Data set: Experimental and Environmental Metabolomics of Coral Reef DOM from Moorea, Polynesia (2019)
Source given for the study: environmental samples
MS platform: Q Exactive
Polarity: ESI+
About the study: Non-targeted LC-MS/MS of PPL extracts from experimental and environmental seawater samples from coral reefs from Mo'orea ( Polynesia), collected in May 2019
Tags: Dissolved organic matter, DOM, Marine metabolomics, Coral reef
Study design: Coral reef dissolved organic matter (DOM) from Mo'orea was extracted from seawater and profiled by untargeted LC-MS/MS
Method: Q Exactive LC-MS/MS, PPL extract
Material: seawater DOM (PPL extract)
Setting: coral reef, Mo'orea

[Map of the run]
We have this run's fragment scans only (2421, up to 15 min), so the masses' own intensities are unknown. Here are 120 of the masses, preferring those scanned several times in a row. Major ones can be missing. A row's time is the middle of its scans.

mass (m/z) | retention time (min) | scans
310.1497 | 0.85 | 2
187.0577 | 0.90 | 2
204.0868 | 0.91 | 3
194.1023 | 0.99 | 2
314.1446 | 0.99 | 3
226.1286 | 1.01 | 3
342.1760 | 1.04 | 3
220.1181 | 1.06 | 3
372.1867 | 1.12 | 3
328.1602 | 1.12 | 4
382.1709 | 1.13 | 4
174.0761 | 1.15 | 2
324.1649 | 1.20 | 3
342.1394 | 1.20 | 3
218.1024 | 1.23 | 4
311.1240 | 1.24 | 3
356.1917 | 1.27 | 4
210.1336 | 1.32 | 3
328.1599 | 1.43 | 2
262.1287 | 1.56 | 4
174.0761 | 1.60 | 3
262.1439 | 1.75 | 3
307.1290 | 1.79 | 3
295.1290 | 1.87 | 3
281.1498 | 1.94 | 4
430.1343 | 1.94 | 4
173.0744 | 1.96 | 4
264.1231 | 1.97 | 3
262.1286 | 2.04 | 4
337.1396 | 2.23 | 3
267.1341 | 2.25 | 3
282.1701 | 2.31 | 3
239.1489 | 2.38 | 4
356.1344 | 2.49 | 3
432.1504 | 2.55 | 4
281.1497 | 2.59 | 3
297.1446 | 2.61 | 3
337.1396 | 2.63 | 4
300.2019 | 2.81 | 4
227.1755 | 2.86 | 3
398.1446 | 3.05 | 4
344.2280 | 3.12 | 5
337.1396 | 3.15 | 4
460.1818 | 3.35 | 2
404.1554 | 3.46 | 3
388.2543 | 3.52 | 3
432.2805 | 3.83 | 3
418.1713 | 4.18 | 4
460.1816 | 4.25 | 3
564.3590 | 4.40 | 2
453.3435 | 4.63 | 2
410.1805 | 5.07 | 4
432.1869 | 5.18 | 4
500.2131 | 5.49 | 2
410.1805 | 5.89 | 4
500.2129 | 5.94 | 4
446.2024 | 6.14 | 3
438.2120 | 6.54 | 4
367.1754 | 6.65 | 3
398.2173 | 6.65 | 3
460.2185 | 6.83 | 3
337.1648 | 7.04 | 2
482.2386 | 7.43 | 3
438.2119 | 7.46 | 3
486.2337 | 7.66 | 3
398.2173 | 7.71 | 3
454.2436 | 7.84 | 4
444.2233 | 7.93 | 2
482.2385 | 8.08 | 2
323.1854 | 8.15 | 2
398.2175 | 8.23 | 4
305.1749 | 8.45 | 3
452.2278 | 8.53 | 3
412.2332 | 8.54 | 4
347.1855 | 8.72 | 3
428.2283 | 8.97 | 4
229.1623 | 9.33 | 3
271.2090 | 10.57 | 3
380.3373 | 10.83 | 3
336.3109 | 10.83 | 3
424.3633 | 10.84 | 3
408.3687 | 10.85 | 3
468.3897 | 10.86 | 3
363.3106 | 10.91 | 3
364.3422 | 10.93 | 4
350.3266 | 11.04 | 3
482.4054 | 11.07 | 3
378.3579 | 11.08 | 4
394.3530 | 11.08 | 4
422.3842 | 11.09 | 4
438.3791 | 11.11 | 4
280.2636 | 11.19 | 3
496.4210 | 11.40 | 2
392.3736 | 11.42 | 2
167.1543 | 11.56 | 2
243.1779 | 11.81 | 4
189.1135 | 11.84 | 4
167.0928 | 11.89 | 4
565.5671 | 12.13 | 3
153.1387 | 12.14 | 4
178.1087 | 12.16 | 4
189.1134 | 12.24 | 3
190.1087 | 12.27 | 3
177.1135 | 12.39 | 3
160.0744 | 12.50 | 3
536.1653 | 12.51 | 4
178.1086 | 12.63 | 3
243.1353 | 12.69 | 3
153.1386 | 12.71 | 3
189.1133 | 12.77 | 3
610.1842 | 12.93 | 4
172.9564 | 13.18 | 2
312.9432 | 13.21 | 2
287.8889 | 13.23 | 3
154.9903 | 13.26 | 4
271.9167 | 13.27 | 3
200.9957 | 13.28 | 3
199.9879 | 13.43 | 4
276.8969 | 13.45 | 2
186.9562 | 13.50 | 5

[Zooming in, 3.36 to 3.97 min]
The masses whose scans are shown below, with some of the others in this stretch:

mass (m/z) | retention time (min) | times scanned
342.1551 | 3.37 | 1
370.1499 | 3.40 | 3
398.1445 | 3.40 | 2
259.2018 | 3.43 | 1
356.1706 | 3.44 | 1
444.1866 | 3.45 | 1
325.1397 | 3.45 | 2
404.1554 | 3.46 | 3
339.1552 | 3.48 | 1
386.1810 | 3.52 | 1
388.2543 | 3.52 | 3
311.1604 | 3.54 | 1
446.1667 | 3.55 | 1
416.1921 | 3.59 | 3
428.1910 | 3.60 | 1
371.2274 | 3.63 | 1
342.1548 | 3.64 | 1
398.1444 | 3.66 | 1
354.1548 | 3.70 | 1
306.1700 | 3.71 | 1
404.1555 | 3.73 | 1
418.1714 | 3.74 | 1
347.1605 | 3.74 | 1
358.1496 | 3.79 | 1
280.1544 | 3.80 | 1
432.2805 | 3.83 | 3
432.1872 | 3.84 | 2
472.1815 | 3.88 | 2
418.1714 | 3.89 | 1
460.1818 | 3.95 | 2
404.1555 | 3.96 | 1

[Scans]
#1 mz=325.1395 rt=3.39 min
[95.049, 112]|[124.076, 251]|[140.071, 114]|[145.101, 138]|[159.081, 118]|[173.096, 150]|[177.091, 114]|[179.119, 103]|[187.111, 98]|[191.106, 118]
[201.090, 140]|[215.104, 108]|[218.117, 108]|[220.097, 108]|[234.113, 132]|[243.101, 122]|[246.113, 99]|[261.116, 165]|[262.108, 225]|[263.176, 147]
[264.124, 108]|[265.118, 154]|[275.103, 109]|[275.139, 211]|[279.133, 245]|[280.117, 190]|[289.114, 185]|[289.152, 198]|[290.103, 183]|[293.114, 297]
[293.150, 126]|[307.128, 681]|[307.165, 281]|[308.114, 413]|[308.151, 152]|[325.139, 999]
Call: Best ion formula, uncertain: C15H21N2O6+.
Peak assignments: 325.139 precursor; 308.114 C15H18NO6+; 307.128 C15H19N2O5+; 293.114 C14H17N2O5+; 290.103 C15H16NO5+; 280.117 C14H18NO5+; 275.103 C14H15N2O4+; 265.118 C13H17N2O4+; 264.124 C14H18NO4+; 262.108 C14H16NO4+; 246.113 C14H16NO3+; 234.113 C13H16NO3+; 220.097 C12H14NO3+; 218.117 C13H16NO2+; 201.090 C13H13O2+; 191.106 C12H15O2+; 187.111 C13H15O+; 179.119 C10H15N2O+; 177.091 C11H13O2+; 173.096 C12H13O+; 159.081 C11H11O+; 145.101 C11H13+; 140.071 C7H10NO2+; 124.076 C7H10NO+; 95.049 C6H7O+

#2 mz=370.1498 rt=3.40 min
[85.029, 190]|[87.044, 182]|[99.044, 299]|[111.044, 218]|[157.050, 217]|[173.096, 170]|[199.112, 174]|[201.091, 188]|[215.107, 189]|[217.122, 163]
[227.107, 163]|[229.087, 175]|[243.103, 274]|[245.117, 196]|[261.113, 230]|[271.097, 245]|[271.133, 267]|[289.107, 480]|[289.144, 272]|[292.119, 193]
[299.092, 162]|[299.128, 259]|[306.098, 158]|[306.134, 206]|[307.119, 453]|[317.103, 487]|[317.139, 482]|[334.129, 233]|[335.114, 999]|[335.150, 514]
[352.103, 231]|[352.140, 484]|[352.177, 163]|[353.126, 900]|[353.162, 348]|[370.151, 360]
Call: Ion formula C17H24NO8+; adduct and structure open.
Peak assignments: 370.151 precursor; 334.129 C17H20NO6+; 317.103 C17H17O6+; 306.134 C16H20NO5+; 306.098 C15H16NO6+; 299.092 C17H15O5+; 292.119 C15H18NO5+; 289.107 C16H17O5+; 271.097 C16H15O4+; 261.113 C15H17O4+; 245.117 C15H17O3+; 243.103 C15H15O3+; 229.087 C14H13O3+; 227.107 C15H15O2+; 217.122 C14H17O2+; 215.107 C14H15O2+; 201.091 C13H13O2+; 199.112 C14H15O+; 173.096 C12H13O+; 157.050 C7H9O4+; 111.044 C6H7O2+; 99.044 C5H7O2+; 87.044 C4H7O2+; 85.029 C4H5O2+

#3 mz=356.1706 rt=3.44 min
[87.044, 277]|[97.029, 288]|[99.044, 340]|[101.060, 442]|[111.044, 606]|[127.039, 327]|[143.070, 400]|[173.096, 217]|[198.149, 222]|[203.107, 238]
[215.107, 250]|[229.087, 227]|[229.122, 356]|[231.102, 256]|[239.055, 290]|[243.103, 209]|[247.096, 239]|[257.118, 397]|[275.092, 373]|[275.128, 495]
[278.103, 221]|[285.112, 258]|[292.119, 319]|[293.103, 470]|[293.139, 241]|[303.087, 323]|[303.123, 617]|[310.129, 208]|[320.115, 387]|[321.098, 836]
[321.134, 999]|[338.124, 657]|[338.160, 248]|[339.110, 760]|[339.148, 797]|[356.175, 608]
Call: Losses from the precursor: H2O to 338.160, H2O + NH3 to 321.134, C2H6O to 310.129. Low-mass fragments fit 143.070 C7H11O3+, 127.039 C6H7O3+, 111.044 C6H7O2+, 101.060 C5H9O2+, 99.044 C5H7O2+, 97.029 C5H5O2+, 87.044 C4H7O2+. No confident formula. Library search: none.

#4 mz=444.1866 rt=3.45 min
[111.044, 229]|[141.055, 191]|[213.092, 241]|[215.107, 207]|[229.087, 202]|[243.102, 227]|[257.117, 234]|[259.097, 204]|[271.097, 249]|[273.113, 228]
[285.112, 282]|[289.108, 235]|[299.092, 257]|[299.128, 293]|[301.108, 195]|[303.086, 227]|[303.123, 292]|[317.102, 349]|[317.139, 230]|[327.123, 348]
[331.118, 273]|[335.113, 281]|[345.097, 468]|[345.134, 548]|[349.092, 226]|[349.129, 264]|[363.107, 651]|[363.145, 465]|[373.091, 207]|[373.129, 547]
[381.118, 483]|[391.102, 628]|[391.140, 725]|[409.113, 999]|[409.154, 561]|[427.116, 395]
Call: C20H30NO10+; most likely C20H26O10 as [M+NH4]+. No structure assigned.
Peak assignments: 391.140 C20H23O8+; 381.118 C18H21O9+; 373.129 C20H21O7+; 363.145 C19H23O7+; 363.107 C18H19O8+; 349.129 C18H21O7+; 349.092 C17H17O8+; 345.134 C19H21O6+; 345.097 C18H17O7+; 335.113 C17H19O7+; 331.118 C18H19O6+; 327.123 C19H19O5+; 317.139 C18H21O5+; 317.102 C17H17O6+; 303.123 C17H19O5+; 301.108 C17H17O5+; 299.128 C18H19O4+; 299.092 C17H15O5+; 285.112 C17H17O4+; 243.102 C15H15O3+; 229.087 C14H13O3+; 215.107 C14H15O2+; 213.092 C14H13O2+; 141.055 C7H9O3+; 111.044 C6H7O2+

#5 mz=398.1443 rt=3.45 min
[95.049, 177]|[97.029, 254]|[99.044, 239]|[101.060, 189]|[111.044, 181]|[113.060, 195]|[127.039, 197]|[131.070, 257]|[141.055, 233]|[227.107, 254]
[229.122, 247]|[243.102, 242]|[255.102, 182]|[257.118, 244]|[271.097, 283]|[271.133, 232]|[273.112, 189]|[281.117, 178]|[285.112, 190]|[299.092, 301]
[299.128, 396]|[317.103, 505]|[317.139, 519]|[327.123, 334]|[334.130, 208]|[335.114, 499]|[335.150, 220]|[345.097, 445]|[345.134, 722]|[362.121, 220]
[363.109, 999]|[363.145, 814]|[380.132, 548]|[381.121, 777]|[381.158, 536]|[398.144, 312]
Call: C18H24NO9+; most likely C18H20O9 as [M+NH4]+. No structure assigned.
Peak assignments: 398.144 precursor; 363.109 C18H19O8+; 345.097 C18H17O7+; 317.103 C17H17O6+; 299.092 C17H15O5+; 285.112 C17H17O4+; 273.112 C16H17O4+; 271.133 C17H19O3+; 271.097 C16H15O4+; 257.118 C16H17O3+; 255.102 C16H15O3+; 243.102 C15H15O3+; 229.122 C15H17O2+; 227.107 C15H15O2+; 141.055 C7H9O3+; 131.070 C6H11O3+; 127.039 C6H7O3+; 113.060 C6H9O2+; 111.044 C6H7O2+; 101.060 C5H9O2+; 99.044 C5H7O2+; 97.029 C5H5O2+; 95.049 C6H7O+

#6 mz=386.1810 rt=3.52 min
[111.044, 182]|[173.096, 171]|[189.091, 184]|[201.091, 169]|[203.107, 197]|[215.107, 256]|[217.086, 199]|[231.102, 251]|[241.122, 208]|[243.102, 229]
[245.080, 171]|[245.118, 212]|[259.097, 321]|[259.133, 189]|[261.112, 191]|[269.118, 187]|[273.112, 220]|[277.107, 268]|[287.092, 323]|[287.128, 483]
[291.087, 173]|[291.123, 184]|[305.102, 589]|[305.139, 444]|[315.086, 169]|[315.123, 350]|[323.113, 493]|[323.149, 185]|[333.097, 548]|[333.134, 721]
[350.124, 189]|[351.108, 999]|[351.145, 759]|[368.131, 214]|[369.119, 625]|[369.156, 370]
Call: C18H28NO8+; most likely C18H24O8 as [M+NH4]+. No structure assigned.
Peak assignments: 351.145 C18H23O7+; 333.134 C18H21O6+; 323.149 C17H23O6+; 323.113 C16H19O7+; 315.123 C18H19O5+; 305.139 C17H21O5+; 305.102 C16H17O6+; 291.123 C16H19O5+; 291.087 C15H15O6+; 287.128 C17H19O4+; 287.092 C16H15O5+; 277.107 C15H17O5+; 273.112 C16H17O4+; 269.118 C17H17O3+; 261.112 C15H17O4+; 259.133 C16H19O3+; 259.097 C15H15O4+; 245.118 C15H17O3+; 243.102 C15H15O3+; 241.122 C16H17O2+; 203.107 C13H15O2+; 201.091 C13H13O2+; 189.091 C12H13O2+; 173.096 C12H13O+; 111.044 C6H7O2+

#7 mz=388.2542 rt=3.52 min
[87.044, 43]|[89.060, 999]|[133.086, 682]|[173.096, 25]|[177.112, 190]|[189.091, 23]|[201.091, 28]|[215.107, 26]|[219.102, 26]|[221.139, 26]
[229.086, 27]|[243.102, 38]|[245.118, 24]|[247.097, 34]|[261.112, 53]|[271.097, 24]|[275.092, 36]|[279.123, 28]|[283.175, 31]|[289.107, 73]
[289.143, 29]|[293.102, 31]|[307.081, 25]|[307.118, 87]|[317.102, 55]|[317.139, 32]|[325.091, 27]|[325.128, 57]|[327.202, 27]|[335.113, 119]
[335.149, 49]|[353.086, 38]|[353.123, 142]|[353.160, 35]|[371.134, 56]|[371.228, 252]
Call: Likely Octaethylene glycol, OCCOCCOCCOCCOCCOCCOCCOCCO (C16H34O9, [M+NH4]+). Class: Organooxygen compounds.
Peak assignments: 371.228 C16H35O9+; 177.112 C8H17O4+; 133.086 C6H13O3+; 89.060 C4H9O2+; 87.044 C4H7O2+
Candidates for C16H34O9 [M+NH4]+, with the chance of each: Octaethylene glycol, OCCOCCOCCOCCOCCOCCOCCOCCO: 87%; something else: 13%

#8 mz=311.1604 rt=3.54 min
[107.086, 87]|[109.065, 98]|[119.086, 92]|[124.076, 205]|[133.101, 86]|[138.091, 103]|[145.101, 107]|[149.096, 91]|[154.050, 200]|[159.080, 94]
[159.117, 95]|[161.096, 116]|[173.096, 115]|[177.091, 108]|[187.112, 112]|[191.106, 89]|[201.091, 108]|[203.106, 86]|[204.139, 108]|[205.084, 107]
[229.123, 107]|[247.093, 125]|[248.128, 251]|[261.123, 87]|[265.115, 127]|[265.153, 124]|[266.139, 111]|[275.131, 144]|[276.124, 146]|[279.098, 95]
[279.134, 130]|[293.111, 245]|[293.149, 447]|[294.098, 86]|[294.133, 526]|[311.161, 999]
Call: Ion formula C15H23N2O5+; adduct and structure open.
Peak assignments: 311.161 precursor; 293.149 C15H21N2O4+; 279.134 C14H19N2O4+; 276.124 C15H18NO4+; 266.139 C14H20NO4+; 261.123 C14H17N2O3+; 248.128 C14H18NO3+; 204.139 C13H18NO+; 203.106 C13H15O2+; 201.091 C13H13O2+; 187.112 C13H15O+; 177.091 C11H13O2+; 173.096 C12H13O+; 161.096 C11H13O+; 159.117 C12H15+; 159.080 C11H11O+; 154.050 C7H8NO3+; 149.096 C10H13O+; 145.101 C11H13+; 138.091 C8H12NO+; 133.101 C10H13+; 124.076 C7H10NO+; 119.086 C9H11+; 109.065 C7H9O+; 107.086 C8H11+

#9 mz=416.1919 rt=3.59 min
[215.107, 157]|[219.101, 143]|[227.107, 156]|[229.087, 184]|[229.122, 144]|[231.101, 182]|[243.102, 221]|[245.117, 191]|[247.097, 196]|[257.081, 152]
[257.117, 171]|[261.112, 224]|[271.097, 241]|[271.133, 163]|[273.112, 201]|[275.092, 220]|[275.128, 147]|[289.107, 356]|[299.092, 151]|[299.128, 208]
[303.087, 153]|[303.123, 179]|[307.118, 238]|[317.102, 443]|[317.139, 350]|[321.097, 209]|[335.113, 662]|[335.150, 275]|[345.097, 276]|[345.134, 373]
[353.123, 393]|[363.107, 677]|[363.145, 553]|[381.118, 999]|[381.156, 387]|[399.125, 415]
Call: C19H30NO9+; most likely C19H26O9 as [M+NH4]+. No structure assigned.
Peak assignments: 363.145 C19H23O7+; 353.123 C17H21O8+; 345.134 C19H21O6+; 335.150 C18H23O6+; 335.113 C17H19O7+; 321.097 C16H17O7+; 317.139 C18H21O5+; 317.102 C17H17O6+; 307.118 C16H19O6+; 303.123 C17H19O5+; 303.087 C16H15O6+; 299.128 C18H19O4+; 299.092 C17H15O5+; 289.107 C16H17O5+; 275.128 C16H19O4+; 273.112 C16H17O4+; 271.133 C17H19O3+; 271.097 C16H15O4+; 257.117 C16H17O3+; 227.107 C15H15O2+; 219.101 C13H15O3+; 215.107 C14H15O2+

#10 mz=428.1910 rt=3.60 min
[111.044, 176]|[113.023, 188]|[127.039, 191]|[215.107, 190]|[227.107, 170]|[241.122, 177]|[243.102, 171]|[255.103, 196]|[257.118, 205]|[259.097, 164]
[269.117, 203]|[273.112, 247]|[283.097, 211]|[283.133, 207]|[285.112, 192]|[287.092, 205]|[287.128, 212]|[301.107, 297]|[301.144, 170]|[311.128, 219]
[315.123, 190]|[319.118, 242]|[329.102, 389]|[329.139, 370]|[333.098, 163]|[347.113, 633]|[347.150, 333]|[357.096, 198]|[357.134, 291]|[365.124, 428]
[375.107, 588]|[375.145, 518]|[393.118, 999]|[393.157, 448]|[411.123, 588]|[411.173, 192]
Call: C20H30NO9+; most likely C20H26O9 as [M+NH4]+. No structure assigned.
Peak assignments: 365.124 C18H21O8+; 357.134 C20H21O6+; 347.150 C19H23O6+; 347.113 C18H19O7+; 333.098 C17H17O7+; 329.139 C19H21O5+; 329.102 C18H17O6+; 319.118 C17H19O6+; 315.123 C18H19O5+; 311.128 C19H19O4+; 301.144 C18H21O4+; 301.107 C17H17O5+; 287.128 C17H19O4+; 285.112 C17H17O4+; 283.133 C18H19O3+; 283.097 C17H15O4+; 269.117 C17H17O3+; 227.107 C15H15O2+; 215.107 C14H15O2+; 127.039 C6H7O3+; 113.023 C5H5O3+; 111.044 C6H7O2+

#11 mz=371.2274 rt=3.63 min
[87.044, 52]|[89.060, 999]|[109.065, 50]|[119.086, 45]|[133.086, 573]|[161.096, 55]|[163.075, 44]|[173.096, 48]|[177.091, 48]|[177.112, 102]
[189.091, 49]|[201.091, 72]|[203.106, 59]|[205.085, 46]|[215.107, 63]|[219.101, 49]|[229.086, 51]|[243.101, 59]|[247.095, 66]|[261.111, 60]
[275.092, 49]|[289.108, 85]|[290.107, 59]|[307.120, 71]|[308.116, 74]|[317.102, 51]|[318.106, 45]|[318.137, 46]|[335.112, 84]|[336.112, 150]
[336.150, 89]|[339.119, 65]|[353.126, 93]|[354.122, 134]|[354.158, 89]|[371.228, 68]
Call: Tentatively Octaethylene glycol, OCCOCCOCCOCCOCCOCCOCCOCCO (C16H34O9, [M+H]+).
Peak assignments: 371.228 precursor; 203.106 C13H15O2+; 201.091 C13H13O2+; 189.091 C12H13O2+; 177.112 C8H17O4+; 177.091 C11H13O2+; 173.096 C12H13O+; 163.075 C10H11O2+; 161.096 C11H13O+; 133.086 C6H13O3+; 119.086 C9H11+; 109.065 C7H9O+; 89.060 C4H9O2+; 87.044 C4H7O2+
Candidates for C16H34O9 [M+H]+, with the chance of each: Octaethylene glycol, OCCOCCOCCOCCOCCOCCOCCOCCO: 64%; something else: 36%

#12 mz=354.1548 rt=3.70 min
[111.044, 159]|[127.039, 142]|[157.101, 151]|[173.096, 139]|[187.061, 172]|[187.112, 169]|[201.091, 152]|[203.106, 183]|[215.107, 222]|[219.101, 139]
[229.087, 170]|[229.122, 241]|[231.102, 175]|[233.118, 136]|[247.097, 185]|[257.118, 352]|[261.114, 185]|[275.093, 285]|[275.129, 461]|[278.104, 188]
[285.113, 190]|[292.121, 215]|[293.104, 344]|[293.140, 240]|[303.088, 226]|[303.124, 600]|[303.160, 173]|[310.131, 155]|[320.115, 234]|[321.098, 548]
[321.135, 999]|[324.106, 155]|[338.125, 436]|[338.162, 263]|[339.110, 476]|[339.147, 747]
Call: Best ion formula, uncertain: C17H24NO7+. This scan alone may not settle the call.

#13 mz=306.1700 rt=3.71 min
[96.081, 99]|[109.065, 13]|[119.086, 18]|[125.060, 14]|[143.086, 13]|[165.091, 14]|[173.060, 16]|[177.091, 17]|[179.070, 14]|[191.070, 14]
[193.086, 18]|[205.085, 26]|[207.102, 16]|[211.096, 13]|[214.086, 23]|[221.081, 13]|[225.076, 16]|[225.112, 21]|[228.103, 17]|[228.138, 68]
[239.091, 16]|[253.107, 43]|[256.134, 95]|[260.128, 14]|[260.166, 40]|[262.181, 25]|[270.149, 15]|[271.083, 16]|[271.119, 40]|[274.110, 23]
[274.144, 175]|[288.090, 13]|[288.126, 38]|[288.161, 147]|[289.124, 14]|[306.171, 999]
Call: C17H24NO4+; most likely C17H23NO4 as [M+H]+. No structure assigned.
Peak assignments: 306.171 precursor; 274.144 C16H20NO3+; 270.149 C17H20NO2+; 262.181 C16H24NO2+; 260.128 C15H18NO3+; 256.134 C16H18NO2+; 228.138 C15H18NO+; 228.103 C14H14NO2+; 225.112 C12H17O4+; 221.081 C12H13O4+; 211.096 C11H15O4+; 207.102 C12H15O3+; 205.085 C12H13O3+; 193.086 C11H13O3+; 191.070 C11H11O3+; 179.070 C10H11O3+; 177.091 C11H13O2+; 173.060 C11H9O2+; 165.091 C10H13O2+; 143.086 C11H11+; 125.060 C7H9O2+; 119.086 C9H11+; 109.065 C7H9O+; 96.081 C6H10N+

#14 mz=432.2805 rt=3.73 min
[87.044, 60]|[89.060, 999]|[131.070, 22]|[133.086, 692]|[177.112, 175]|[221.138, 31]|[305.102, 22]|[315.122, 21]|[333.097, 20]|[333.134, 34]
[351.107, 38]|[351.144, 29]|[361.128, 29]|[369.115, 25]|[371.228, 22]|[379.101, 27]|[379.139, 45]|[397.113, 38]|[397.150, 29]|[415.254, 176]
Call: Likely Nonaethylene glycol, OCCOCCOCCOCCOCCOCCOCCOCCOCCO (C18H38O10, [M+NH4]+). Class: Organooxygen compounds.
Peak assignments: 415.254 C18H39O10+; 177.112 C8H17O4+; 133.086 C6H13O3+; 89.060 C4H9O2+; 87.044 C4H7O2+
Candidates for C18H38O10 [M+NH4]+, with the chance of each: Nonaethylene glycol, OCCOCCOCCOCCOCCOCCOCCOCCOCCO: 86%; something else: 14%

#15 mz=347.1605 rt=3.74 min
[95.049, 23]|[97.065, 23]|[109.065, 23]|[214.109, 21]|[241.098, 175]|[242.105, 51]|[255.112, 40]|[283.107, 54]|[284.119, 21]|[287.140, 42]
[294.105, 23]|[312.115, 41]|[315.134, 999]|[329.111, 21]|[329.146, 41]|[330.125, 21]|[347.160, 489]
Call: [M+H]+ of C18H22N2O5; a weak lead is COc1cc(-c2nc3c(n2O)C(=O)CC(C)(C)C3)cc(OC)c1OC or something close to it.
Peak assignments: 347.160 precursor; 315.134 C17H19N2O4+; 287.140 C16H19N2O3+; 283.107 C16H15N2O3+; 241.098 C14H13N2O2+

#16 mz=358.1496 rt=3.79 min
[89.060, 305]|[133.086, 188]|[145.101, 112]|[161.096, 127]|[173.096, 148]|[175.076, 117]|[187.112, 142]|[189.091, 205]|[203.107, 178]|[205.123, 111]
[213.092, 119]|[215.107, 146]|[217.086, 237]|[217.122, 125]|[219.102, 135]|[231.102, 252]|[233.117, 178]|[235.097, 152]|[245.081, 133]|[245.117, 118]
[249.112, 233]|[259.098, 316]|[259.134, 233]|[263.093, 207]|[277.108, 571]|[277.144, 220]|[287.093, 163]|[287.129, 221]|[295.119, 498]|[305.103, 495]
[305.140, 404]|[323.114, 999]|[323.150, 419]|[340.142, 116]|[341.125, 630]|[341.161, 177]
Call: C16H24NO8+; most likely C16H20O8 as [M+NH4]+. No structure assigned.

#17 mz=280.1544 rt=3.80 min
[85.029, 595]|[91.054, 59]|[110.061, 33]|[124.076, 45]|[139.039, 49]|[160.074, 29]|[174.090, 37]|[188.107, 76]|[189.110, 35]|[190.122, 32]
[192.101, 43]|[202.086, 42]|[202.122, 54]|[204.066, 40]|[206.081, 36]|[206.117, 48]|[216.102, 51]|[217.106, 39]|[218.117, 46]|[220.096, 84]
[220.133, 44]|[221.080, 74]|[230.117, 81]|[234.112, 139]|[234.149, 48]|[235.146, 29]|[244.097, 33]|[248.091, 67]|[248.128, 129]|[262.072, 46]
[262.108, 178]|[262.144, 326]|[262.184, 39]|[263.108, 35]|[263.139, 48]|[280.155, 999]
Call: Ion formula C15H22NO4+; adduct and structure open. This scan alone may not settle the call.
Peak assignments: 280.155 precursor; 262.144 C15H20NO3+; 248.128 C14H18NO3+; 234.149 C14H20NO2+; 234.112 C13H16NO3+; 230.117 C14H16NO2+; 221.080 C12H13O4+; 220.133 C13H18NO2+; 218.117 C13H16NO2+; 216.102 C13H14NO2+; 206.117 C12H16NO2+; 206.081 C11H12NO3+; 202.122 C13H16NO+; 202.086 C12H12NO2+; 190.122 C12H16NO+; 188.107 C12H14NO+; 139.039 C7H7O3+; 124.076 C7H10NO+; 110.061 C6H8NO+; 91.054 C7H7+; 85.029 C4H5O2+

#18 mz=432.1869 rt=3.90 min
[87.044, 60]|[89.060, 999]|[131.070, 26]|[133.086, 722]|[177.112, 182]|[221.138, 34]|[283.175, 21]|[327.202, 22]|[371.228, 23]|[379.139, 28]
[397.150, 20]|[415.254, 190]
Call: Best ion formula, uncertain: C19H30NO10+.
Peak assignments: 177.112 C8H17O4+; 133.086 C6H13O3+; 89.060 C4H9O2+; 87.044 C4H7O2+

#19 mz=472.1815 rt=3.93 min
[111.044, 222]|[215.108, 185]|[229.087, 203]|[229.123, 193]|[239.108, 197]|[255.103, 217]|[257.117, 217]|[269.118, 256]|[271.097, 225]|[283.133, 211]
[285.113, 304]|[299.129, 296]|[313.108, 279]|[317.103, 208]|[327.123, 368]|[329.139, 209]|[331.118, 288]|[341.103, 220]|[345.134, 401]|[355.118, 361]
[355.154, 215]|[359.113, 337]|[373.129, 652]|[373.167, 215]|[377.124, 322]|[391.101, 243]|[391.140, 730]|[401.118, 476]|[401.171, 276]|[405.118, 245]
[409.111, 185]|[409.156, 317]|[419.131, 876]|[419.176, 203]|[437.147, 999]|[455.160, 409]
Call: C21H30NO11+; most likely C21H26O11 as [M+NH4]+. No structure assigned.
Peak assignments: 405.118 C20H21O9+; 391.140 C20H23O8+; 377.124 C19H21O8+; 373.129 C20H21O7+; 359.113 C19H19O7+; 355.118 C20H19O6+; 345.134 C19H21O6+; 341.103 C19H17O6+; 331.118 C18H19O6+; 329.139 C19H21O5+; 327.123 C19H19O5+; 313.108 C18H17O5+; 299.129 C18H19O4+; 283.133 C18H19O3+; 257.117 C16H17O3+; 229.123 C15H17O2+; 229.087 C14H13O3+; 111.044 C6H7O2+

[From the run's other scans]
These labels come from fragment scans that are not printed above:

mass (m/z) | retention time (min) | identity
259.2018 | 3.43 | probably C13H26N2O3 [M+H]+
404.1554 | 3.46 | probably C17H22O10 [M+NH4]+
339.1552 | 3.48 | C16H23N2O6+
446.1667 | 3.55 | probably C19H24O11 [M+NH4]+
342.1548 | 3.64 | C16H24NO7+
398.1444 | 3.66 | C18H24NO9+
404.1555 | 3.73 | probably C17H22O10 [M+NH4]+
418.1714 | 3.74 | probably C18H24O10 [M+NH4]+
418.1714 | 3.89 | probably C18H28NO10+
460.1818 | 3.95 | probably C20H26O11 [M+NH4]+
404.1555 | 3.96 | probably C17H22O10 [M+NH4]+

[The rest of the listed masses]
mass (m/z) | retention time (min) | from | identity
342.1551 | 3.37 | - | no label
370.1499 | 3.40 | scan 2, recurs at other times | C17H24NO8+ (perhaps background, or a peak's tail)
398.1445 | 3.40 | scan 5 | probably C18H20O9 [M+NH4]+
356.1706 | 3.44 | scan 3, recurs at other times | no label (perhaps background, or a peak's tail)
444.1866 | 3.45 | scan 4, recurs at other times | probably C20H26O10 [M+NH4]+ (perhaps background, or a peak's tail)
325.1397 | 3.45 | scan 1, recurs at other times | tentatively C15H21N2O6+ (perhaps background, or a peak's tail)
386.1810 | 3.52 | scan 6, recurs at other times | probably C18H24O8 [M+NH4]+ (perhaps background, or a peak's tail)
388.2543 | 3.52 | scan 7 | likely Octaethylene glycol, C16H34O9 [M+NH4]+, usually a lab contaminant
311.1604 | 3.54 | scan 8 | C15H23N2O5+
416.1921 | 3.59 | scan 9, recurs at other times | probably C19H26O9 [M+NH4]+ (perhaps background, or a peak's tail)
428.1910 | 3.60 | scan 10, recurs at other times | probably C20H26O9 [M+NH4]+ (perhaps background, or a peak's tail)
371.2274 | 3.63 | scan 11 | tentatively Octaethylene glycol, C16H34O9 [M+H]+, usually a lab contaminant
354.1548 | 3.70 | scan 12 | tentatively C17H24NO7+
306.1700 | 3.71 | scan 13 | probably C17H23NO4 [M+H]+
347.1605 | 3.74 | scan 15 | tentatively COc1cc(-c2nc3c(n2O)C(=O)CC(C)(C)C3)cc(OC)c1OC or an isomer, C18H22N2O5 [M+H]+
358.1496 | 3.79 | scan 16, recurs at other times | probably C16H20O8 [M+NH4]+ (perhaps background, or a peak's tail)
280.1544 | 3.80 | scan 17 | probably C15H22NO4+
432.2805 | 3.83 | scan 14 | likely Nonaethylene glycol, C18H38O10 [M+NH4]+, usually a lab contaminant
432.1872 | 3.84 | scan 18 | tentatively C19H30NO10+
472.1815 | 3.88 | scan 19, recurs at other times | probably C21H26O11 [M+NH4]+ (perhaps background, or a peak's tail)